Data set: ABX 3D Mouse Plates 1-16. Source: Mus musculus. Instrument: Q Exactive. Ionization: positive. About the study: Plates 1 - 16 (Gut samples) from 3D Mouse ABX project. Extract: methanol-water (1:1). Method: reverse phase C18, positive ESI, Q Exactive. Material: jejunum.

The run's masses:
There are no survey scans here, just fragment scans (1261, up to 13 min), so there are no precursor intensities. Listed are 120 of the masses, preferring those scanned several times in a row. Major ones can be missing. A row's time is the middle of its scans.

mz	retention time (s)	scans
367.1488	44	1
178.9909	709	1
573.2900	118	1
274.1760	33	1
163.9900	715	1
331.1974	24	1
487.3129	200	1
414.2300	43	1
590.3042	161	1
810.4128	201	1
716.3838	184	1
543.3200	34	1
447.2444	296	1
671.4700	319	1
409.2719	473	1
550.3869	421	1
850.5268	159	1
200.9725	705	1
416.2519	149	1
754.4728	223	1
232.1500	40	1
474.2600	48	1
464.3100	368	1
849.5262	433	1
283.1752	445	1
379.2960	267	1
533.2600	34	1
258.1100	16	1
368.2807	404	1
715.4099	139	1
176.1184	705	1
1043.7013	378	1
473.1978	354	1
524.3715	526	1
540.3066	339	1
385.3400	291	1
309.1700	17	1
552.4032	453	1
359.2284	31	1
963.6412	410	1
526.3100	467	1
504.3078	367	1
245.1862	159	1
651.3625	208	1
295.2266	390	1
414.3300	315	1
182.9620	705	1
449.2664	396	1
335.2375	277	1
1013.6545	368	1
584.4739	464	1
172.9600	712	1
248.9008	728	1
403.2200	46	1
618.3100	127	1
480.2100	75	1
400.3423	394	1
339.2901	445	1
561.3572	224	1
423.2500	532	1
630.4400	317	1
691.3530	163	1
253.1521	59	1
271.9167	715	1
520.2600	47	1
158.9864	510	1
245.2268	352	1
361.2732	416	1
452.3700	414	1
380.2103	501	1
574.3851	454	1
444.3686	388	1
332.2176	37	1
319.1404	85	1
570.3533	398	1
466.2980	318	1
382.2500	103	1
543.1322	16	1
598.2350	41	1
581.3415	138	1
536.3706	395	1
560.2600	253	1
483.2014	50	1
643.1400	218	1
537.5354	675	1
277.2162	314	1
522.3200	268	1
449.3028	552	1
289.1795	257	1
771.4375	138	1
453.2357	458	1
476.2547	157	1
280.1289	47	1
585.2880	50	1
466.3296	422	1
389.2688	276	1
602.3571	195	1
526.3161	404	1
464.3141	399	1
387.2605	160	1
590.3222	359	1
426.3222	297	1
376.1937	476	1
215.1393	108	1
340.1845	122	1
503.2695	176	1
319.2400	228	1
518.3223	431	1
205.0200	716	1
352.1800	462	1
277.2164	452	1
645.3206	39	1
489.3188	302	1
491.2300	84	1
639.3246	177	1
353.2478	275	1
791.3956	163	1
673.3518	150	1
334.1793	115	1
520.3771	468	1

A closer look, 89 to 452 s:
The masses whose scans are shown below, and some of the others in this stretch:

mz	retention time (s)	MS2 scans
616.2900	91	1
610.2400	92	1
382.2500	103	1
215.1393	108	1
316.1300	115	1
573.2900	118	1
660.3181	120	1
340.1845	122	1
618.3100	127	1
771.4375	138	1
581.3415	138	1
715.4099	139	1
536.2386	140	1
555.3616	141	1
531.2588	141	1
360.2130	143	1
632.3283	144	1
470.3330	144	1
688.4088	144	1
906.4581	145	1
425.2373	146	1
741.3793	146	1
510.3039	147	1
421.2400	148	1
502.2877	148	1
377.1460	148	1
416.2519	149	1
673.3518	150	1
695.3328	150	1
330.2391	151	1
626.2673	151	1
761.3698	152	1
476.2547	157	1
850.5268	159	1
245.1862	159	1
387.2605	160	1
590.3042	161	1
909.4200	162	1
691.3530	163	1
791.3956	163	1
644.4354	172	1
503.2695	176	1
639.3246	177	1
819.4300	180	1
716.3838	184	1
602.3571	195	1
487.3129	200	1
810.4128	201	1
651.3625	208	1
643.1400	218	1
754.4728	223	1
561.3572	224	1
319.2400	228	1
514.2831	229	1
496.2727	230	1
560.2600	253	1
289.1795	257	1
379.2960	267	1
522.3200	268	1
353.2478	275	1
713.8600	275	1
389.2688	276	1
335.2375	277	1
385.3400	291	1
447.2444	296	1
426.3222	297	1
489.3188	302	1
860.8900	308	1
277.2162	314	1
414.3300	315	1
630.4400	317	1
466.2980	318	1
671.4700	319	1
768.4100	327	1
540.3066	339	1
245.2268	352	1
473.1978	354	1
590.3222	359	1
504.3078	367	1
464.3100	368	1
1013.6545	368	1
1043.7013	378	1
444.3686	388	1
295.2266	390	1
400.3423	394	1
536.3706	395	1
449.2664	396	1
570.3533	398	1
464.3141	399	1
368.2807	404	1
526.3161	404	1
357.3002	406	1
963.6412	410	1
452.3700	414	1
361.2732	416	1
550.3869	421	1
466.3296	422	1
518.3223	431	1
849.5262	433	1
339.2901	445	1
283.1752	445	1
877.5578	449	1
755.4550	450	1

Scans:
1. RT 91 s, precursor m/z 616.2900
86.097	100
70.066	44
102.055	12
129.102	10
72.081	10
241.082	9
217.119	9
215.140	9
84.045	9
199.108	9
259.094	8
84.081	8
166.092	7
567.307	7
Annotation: Small ions: 102.055 C4H8NO2+, 86.097 C5H12N+, 84.045 C4H6NO+, 72.081 C4H10N+, 70.066 C4H8N+. Commonly read as 86.097 (leucine or isoleucine immonium), 70.066 (proline immonium), though other structures fit.

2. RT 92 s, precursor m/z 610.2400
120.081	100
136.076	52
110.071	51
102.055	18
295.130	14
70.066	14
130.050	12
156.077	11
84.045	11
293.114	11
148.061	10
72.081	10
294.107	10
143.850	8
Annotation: Small ions: 136.076 C8H10NO+, 120.081 C8H10N+, 110.071 C5H8N3+, 102.055 C4H8NO2+, 70.066 C4H8N+. Commonly read as 136.076 (tyrosine immonium), 120.081 (phenylalanine immonium), 110.071 (histidine immonium), though other structures fit. Formula candidates: C31H36N3O10+, score 0.10.

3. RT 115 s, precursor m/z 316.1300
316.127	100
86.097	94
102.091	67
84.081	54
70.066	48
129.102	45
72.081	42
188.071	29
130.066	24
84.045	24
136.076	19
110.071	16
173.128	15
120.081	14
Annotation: Small ions: 102.091 C5H12NO+, 86.097 C5H12N+, 84.081 C5H10N+, 72.081 C4H10N+, 70.066 C4H8N+. Commonly read as 86.097 (leucine or isoleucine immonium), 84.081 (lysine or pipecolate immonium), 70.066 (proline immonium), though other structures fit. Formula candidates: C16H18N3O4+, score 0.68. If right, neutral C16H17N3O4, [M+H]+.

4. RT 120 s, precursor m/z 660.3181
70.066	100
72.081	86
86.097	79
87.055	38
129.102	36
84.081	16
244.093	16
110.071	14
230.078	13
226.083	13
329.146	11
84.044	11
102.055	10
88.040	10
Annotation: Likely formula C27H45N7O12 ([M+H]+, ion C27H46N7O12+). A better scan would help confirm this. Estimated probability 0.83.

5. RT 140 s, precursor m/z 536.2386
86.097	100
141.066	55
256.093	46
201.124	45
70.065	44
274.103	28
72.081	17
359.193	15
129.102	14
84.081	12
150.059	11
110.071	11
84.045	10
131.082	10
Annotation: Likely formula C21H37N5O9S ([M+H]+, ion C21H38N5O9S+). Estimated probability 0.82.
Possible structures for C21H37N5O9S [M+H]+ (probability):
- CCC(C)C(NC(=O)C(CC(=O)O)NC(=O)C(NC(=O)CN)C(C)O)C(=O)NC(CCSC)C(=O)O (in silico) 16%
- none of these 84%

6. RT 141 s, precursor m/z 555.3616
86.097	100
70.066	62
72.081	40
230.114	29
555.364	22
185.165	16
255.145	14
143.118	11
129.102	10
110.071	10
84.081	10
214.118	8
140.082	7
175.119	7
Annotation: Assigned product ions: 230.114 C9H16N3O4+, 86.097 C5H12N+, 72.081 C4H10N+, 70.066 C4H8N+. Ion formula probably C25H47N8O6+. Estimated probability 0.68.

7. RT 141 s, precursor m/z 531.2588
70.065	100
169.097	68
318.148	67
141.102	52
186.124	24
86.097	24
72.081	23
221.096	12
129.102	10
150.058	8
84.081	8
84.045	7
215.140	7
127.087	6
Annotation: Ion formula probably C22H39N6O7S+. Estimated probability 0.70.
Possible structures for C22H38N6O7S [M+H]+ (probability):
- CSCCC(NC(=O)C(C)NC(=O)C1CCCN1C(=O)C(NC(=O)C(N)CC(N)=O)C(C)C)C(=O)O (in silico) 17%
- none of these 83%

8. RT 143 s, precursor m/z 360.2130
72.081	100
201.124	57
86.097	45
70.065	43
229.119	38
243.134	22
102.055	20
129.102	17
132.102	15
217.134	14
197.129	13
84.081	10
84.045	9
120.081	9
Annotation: Likely formula C16H29N3O6 ([M+H]+, ion C16H30N3O6+). Estimated probability 0.97.
Possible structures for C16H29N3O6 [M+H]+ (probability):
- Val-Glu-Ile, CCC(C)C(NC(=O)C(CCC(=O)O)NC(=O)C(N)C(C)C)C(=O)O 7%
- Glu-Val-Ile, CCC(C)C(NC(=O)C(NC(=O)C(N)CCC(=O)O)C(C)C)C(=O)O 3%
- none of these 90%

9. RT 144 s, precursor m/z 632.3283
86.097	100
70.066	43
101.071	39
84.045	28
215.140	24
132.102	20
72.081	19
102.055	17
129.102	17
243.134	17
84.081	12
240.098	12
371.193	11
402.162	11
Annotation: Likely formula C26H45N7O11 ([M+H]+, ion C26H46N7O11+). Estimated probability 0.72.

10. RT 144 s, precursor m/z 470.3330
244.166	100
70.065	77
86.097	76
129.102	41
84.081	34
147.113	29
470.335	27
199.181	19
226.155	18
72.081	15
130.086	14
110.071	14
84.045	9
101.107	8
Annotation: Composition C23H44N5O5+; not identified further. Estimated probability 0.92. Class: Polypeptides. A better scan would help confirm this.

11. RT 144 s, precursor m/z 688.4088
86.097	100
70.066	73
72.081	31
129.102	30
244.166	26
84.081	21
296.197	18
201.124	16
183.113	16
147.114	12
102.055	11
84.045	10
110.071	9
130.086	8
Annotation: Assigned product ions: 296.197 C15H26N3O3+, 244.166 C11H22N3O3+, 86.097 C5H12N+, 84.081 C5H10N+, 72.081 C4H10N+, 70.066 C4H8N+. Ion formula probably C31H58N7O8S+. Estimated probability 0.71.
Possible structures for C31H57N7O8S [M+H]+ (probability):
- CCC(C)C(NC(=O)C(NC(=O)C(N)C(C)C)C(C)O)C(=O)NC(CCSC)C(=O)N1CCCC1C(=O)NC(CCCCN)C(=O)O 21%
- none of these 79%

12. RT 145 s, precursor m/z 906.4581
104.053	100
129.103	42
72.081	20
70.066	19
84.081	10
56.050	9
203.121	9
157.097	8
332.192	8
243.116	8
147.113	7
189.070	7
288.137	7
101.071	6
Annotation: Small ions: 157.097 C7H13N2O2+, 84.081 C5H10N+, 72.081 C4H10N+, 70.066 C4H8N+, 56.050 C3H6N+. Commonly read as 70.066 (proline immonium), though other structures fit.

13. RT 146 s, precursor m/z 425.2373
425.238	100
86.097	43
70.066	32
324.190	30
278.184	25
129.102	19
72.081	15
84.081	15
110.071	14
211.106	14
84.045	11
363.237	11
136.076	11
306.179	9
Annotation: Likely formula C18H34N4O6 ([M+Na]+, ion C18H34N4NaO6+). Estimated probability 0.75.

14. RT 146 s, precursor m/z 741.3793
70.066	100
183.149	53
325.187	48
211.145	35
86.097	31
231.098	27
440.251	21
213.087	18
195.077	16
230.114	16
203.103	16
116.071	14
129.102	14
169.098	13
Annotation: Assigned product ions: 231.098 C9H15N2O5+, 213.087 C9H13N2O4+, 211.145 C11H19N2O2+, 183.149 C10H19N2O+, 86.097 C5H12N+, 70.066 C4H8N+. Likely formula C32H52N8O12 ([M+H]+, ion C32H53N8O12+). Estimated probability 0.71.
Possible structures for C32H52N8O12 [M+H]+ (probability):
- CC(C)CC(NC(=O)C1CCCN1C(=O)C(C)NC(=O)C(CCC(=O)O)NC(=O)C(N)C(C)O)C(=O)NC(CC(N)=O)C(=O)N1CCCC1C(=O)O (in silico) 12%
- none of these 88%

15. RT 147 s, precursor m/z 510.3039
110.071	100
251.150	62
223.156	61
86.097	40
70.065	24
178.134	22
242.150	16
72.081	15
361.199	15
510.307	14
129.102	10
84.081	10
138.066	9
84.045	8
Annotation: Fragment formulas: 223.156 C11H19N4O+, 110.071 C5H8N3+. Likely formula C23H39N7O6 ([M+H]+, ion C23H40N7O6+). Estimated probability 0.76.

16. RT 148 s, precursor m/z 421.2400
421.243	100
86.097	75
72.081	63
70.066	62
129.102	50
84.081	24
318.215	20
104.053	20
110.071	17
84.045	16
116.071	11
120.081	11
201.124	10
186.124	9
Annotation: Small ions: 110.071 C5H8N3+, 86.097 C5H12N+, 84.081 C5H10N+, 72.081 C4H10N+, 70.066 C4H8N+. Commonly read as 110.071 (histidine immonium), 86.097 (leucine or isoleucine immonium), 84.081 (lysine or pipecolate immonium), though other structures fit.

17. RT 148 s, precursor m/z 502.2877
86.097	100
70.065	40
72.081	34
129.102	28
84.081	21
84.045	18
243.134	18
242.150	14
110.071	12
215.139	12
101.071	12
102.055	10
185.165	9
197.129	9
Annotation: Ion formula probably C22H40N5O8+. Estimated probability 0.68.

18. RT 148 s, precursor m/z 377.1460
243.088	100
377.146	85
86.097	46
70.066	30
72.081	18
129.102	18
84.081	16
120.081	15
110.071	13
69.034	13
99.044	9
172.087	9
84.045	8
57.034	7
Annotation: [M+H]+ of C17H20N4O6, probably Riboflavin, Cc1cc2nc3c(=O)[nH]c(=O)nc-3n(CC(O)C(O)C(O)CO)c2cc1C. Estimated probability 0.88. Class: Pteridines and derivatives.
Possible structures for C17H20N4O6 [M+H]+ (probability):
- Riboflavin, Cc1cc2nc3c(=O)[nH]c(=O)nc-3n(CC(O)C(O)C(O)CO)c2cc1C 88%
- none of these 12%

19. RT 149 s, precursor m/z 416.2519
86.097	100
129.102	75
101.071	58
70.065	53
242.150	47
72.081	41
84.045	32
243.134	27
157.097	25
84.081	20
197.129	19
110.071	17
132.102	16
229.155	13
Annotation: Assigned ions: 101.071 C4H9N2O+, 86.097 C5H12N+. Likely formula C18H33N5O6 ([M+H]+, ion C18H34N5O6+). Estimated probability 0.85.

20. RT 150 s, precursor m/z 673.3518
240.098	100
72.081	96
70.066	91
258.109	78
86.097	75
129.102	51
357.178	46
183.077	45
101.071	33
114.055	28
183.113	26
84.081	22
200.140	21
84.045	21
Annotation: Likely formula C28H48N8O11 ([M+H]+, ion C28H49N8O11+). Estimated probability 0.71.

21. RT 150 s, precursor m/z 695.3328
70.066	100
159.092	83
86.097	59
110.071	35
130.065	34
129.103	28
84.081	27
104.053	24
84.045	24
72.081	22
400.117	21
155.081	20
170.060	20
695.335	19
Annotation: Elutes with scan 20, and the two masses fit one molecule, C28H48N8O11, as [M+H]+ there and [M+Na]+ here. So this ion is probably C28H48N8NaO11+.

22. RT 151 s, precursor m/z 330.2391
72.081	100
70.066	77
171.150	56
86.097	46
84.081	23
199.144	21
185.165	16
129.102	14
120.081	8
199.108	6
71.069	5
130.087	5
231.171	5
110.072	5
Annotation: Likely formula C16H31N3O4 ([M+H]+, ion C16H32N3O4+). Estimated probability 0.99.
Possible structures for C16H31N3O4 [M+H]+ (probability):
- Val-Val-Ile, CCC(C)C(NC(=O)C(NC(=O)C(N)C(C)C)C(C)C)C(=O)O 11%
- none of these 89%

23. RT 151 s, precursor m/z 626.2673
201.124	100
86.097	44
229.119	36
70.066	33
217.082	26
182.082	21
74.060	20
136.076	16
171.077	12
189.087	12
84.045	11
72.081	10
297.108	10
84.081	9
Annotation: [M+H]+ of C27H39N5O12; a weak lead is CC(C)CC(NC(=O)C(N)CC(=O)O)C(=O)NC(C(=O)NC(CC(=O)O)C(=O)NC(Cc1ccc(O)cc1)C(=O)O)C(C)O or something close to it. Estimated probability 0.52. Class: Polypeptides.

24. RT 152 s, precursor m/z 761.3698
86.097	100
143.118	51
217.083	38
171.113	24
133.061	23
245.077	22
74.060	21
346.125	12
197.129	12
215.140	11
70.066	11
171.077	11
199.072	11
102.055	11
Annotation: Likely formula C31H52N8O14 ([M+H]+, ion C31H53N8O14+). Estimated probability 0.88.

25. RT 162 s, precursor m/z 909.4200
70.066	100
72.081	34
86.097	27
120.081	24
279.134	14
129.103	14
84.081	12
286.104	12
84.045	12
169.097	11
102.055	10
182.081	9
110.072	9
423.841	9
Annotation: Small ions: 120.081 C8H10N+, 86.097 C5H12N+, 84.081 C5H10N+, 72.081 C4H10N+, 70.066 C4H8N+. Commonly read as 120.081 (phenylalanine immonium), 86.097 (leucine or isoleucine immonium), 70.066 (proline immonium), though other structures fit.

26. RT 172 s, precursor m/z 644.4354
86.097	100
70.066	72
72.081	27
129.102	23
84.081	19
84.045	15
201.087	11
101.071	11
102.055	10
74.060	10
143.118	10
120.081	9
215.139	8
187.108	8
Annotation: Small ions: 86.097 C5H12N+, 84.081 C5H10N+, 84.045 C4H6NO+, 72.081 C4H10N+, 70.066 C4H8N+. Commonly read as 86.097 (leucine or isoleucine immonium), 84.081 (lysine or pipecolate immonium), 84.045 (glutamate or glutamine fragment), though other structures fit.

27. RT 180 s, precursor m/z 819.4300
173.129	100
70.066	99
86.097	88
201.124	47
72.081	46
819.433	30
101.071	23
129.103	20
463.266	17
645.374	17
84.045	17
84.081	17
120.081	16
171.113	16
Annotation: Ion formula probably C35H60N10NaO11+. This ion alone may not settle the call. Estimated probability 0.57.

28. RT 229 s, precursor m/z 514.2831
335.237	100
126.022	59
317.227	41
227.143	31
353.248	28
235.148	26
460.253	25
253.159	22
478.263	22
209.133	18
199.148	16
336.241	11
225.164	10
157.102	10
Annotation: Losses from the precursor: 2 H2O to 478.263, 3 H2O to 460.253. [M+H]+ of C26H43NO7S; best candidate, uncertain: 7-oxo-taurodeoxycholate, CC(CCC(=O)NCCS(=O)(=O)O)C1CCC2C3C(=O)CC4CC(O)CCC4(C)C3CC(O)C12C. Estimated probability 0.55. Class: Steroids and steroid derivatives.
Possible structures for C26H43NO7S [M+H]+ (probability):
- 7-oxo-taurodeoxycholate, CC(CCC(=O)NCCS(=O)(=O)O)C1CCC2C3C(=O)CC4CC(O)CCC4(C)C3CC(O)C12C 55%
- none of these 45%

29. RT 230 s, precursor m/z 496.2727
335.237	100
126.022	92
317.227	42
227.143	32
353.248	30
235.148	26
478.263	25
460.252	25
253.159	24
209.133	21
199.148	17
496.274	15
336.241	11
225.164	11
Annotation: Elutes with scan 28, and the two masses fit one molecule, C26H43NO7S, as [M+H]+ there and [M+H-H2O]+ here. The ion is then C26H42NO6S+.

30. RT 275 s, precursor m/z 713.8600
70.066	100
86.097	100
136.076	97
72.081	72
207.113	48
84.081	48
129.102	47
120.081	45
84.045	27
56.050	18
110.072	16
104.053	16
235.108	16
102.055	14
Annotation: Small ions: 136.076 C8H10NO+, 86.097 C5H12N+, 84.081 C5H10N+, 72.081 C4H10N+, 70.066 C4H8N+. Commonly read as 136.076 (tyrosine immonium), 86.097 (leucine or isoleucine immonium), 84.081 (lysine or pipecolate immonium), though other structures fit.

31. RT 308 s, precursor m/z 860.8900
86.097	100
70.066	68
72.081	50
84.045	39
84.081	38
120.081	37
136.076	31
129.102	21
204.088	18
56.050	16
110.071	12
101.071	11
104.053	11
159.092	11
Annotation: Small ions: 86.097 C5H12N+, 84.081 C5H10N+, 84.045 C4H6NO+, 72.081 C4H10N+, 70.066 C4H8N+. Commonly read as 86.097 (leucine or isoleucine immonium), 84.081 (lysine or pipecolate immonium), 84.045 (glutamate or glutamine fragment), though other structures fit.

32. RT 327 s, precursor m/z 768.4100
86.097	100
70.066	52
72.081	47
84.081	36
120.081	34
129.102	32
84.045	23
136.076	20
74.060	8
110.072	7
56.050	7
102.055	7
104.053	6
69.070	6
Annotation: Small ions: 120.081 C8H10N+, 86.097 C5H12N+, 84.081 C5H10N+, 72.081 C4H10N+, 70.066 C4H8N+. Commonly read as 120.081 (phenylalanine immonium), 86.097 (leucine or isoleucine immonium), 84.081 (lysine or pipecolate immonium), though other structures fit.

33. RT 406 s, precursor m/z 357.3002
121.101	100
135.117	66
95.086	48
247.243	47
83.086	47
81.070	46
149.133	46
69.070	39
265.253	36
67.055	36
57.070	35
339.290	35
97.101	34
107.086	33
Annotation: Losses from the precursor: H2O to 339.290. A weak lead: MG 18:1, C21H40O4, [M+H]+. Estimated probability 0.51.

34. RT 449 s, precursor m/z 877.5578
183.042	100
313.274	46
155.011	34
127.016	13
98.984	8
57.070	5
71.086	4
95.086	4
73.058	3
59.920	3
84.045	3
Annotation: Likely formula C21H43O7P ([2M+H]+, ion C42H87O14P2+). This ion alone may not settle the call. Estimated probability 0.71.

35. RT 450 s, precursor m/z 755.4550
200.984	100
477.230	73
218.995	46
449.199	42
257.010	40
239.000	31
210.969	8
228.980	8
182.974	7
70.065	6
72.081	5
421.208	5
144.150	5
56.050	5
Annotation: Small ions: 72.081 C4H10N+, 70.065 C4H8N+.

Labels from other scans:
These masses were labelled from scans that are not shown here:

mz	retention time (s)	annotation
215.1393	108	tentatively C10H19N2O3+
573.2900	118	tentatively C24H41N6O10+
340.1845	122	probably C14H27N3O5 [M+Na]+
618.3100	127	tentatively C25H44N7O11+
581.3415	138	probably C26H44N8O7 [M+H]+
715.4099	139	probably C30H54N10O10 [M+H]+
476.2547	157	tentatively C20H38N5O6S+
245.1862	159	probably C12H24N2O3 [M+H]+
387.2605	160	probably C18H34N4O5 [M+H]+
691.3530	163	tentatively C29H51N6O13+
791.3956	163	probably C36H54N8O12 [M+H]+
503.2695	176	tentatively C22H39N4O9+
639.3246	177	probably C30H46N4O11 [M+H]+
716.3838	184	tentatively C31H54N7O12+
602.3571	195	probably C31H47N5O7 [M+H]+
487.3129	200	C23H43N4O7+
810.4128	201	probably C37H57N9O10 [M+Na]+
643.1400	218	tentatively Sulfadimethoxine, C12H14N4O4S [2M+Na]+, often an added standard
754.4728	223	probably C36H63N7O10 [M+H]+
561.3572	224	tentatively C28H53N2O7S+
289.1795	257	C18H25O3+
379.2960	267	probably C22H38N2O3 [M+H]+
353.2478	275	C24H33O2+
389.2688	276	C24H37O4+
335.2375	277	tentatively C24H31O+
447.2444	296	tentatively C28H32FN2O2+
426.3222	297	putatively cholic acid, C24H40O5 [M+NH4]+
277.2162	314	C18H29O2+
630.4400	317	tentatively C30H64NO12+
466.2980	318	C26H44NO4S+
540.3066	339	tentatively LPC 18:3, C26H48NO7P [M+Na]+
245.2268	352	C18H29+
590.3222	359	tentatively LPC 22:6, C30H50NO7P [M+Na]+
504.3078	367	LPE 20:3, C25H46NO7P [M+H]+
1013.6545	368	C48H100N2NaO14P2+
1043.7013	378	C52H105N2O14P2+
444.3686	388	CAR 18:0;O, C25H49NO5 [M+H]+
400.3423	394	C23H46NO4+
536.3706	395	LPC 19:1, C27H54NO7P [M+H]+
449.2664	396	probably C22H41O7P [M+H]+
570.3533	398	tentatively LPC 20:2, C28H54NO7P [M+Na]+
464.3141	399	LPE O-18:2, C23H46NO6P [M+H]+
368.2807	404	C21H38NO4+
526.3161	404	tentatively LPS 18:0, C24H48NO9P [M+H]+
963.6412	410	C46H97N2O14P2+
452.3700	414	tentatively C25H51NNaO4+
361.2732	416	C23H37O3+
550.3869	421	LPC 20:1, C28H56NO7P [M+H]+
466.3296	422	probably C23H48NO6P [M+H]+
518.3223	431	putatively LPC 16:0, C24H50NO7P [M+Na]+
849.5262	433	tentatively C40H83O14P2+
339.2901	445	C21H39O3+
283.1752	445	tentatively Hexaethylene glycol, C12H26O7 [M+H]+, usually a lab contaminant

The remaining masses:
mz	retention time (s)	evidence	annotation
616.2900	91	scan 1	no label
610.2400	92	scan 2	no label
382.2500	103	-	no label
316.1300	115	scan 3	no label
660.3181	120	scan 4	probably C27H45N7O12 [M+H]+
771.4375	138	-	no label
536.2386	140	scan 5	probably C21H37N5O9S [M+H]+
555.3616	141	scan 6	tentatively C25H47N8O6+
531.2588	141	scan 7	tentatively C22H39N6O7S+
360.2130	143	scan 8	probably C16H29N3O6 [M+H]+
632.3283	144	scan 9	probably C26H45N7O11 [M+H]+
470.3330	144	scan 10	probably C23H44N5O5+
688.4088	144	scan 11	tentatively C31H58N7O8S+
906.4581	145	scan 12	no label
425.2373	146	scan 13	probably C18H34N4O6 [M+Na]+
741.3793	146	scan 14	probably C32H52N8O12 [M+H]+
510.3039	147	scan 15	probably C23H39N7O6 [M+H]+
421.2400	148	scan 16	no label
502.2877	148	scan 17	tentatively C22H40N5O8+
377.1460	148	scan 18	likely Riboflavin, C17H20N4O6 [M+H]+
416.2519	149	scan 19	probably C18H33N5O6 [M+H]+
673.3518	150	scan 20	probably C28H48N8O11 [M+H]+
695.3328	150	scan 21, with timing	probably [M+Na]+ of the molecule that gives 673.3518 (C28H48N8O11)
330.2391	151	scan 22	probably C16H31N3O4 [M+H]+
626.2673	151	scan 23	tentatively CC(C)CC(NC(=O)C(N)CC(=O)O)C(=O)NC(C(=O)NC(CC(=O)O)C(=O)NC(Cc1ccc(O)cc1)C(=O)O)C(C)O or an isomer, C27H39N5O12 [M+H]+
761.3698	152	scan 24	probably C31H52N8O14 [M+H]+
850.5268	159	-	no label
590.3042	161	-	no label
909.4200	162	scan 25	no label
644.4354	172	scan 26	no label
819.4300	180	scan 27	tentatively C35H60N10NaO11+
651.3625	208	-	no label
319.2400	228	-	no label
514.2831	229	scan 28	tentatively 7-oxo-taurodeoxycholate, C26H43NO7S [M+H]+
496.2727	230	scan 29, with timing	probably [M+H-H2O]+ of the molecule that gives 514.2831 (tentatively 7-oxo-taurodeoxycholate)
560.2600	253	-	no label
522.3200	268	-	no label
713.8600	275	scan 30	no label
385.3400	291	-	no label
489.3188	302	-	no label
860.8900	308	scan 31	no label
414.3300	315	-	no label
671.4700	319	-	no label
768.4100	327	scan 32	no label
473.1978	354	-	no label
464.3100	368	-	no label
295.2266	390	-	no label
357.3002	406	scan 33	tentatively MG 18:1, C21H40O4 [M+H]+
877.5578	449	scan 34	probably C21H43O7P [2M+H]+
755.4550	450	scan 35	no label

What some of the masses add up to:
- At 150 s, 2 masses probably come from one molecule, C28H48N8O11: 673.3518 [M+H]+ and 695.3328 [M+Na]+.
- At 229 s, 2 masses probably come from one molecule, tentatively 7-oxo-taurodeoxycholate (C26H43NO7S): 514.2831 [M+H]+ and 496.2727 [M+H-H2O]+.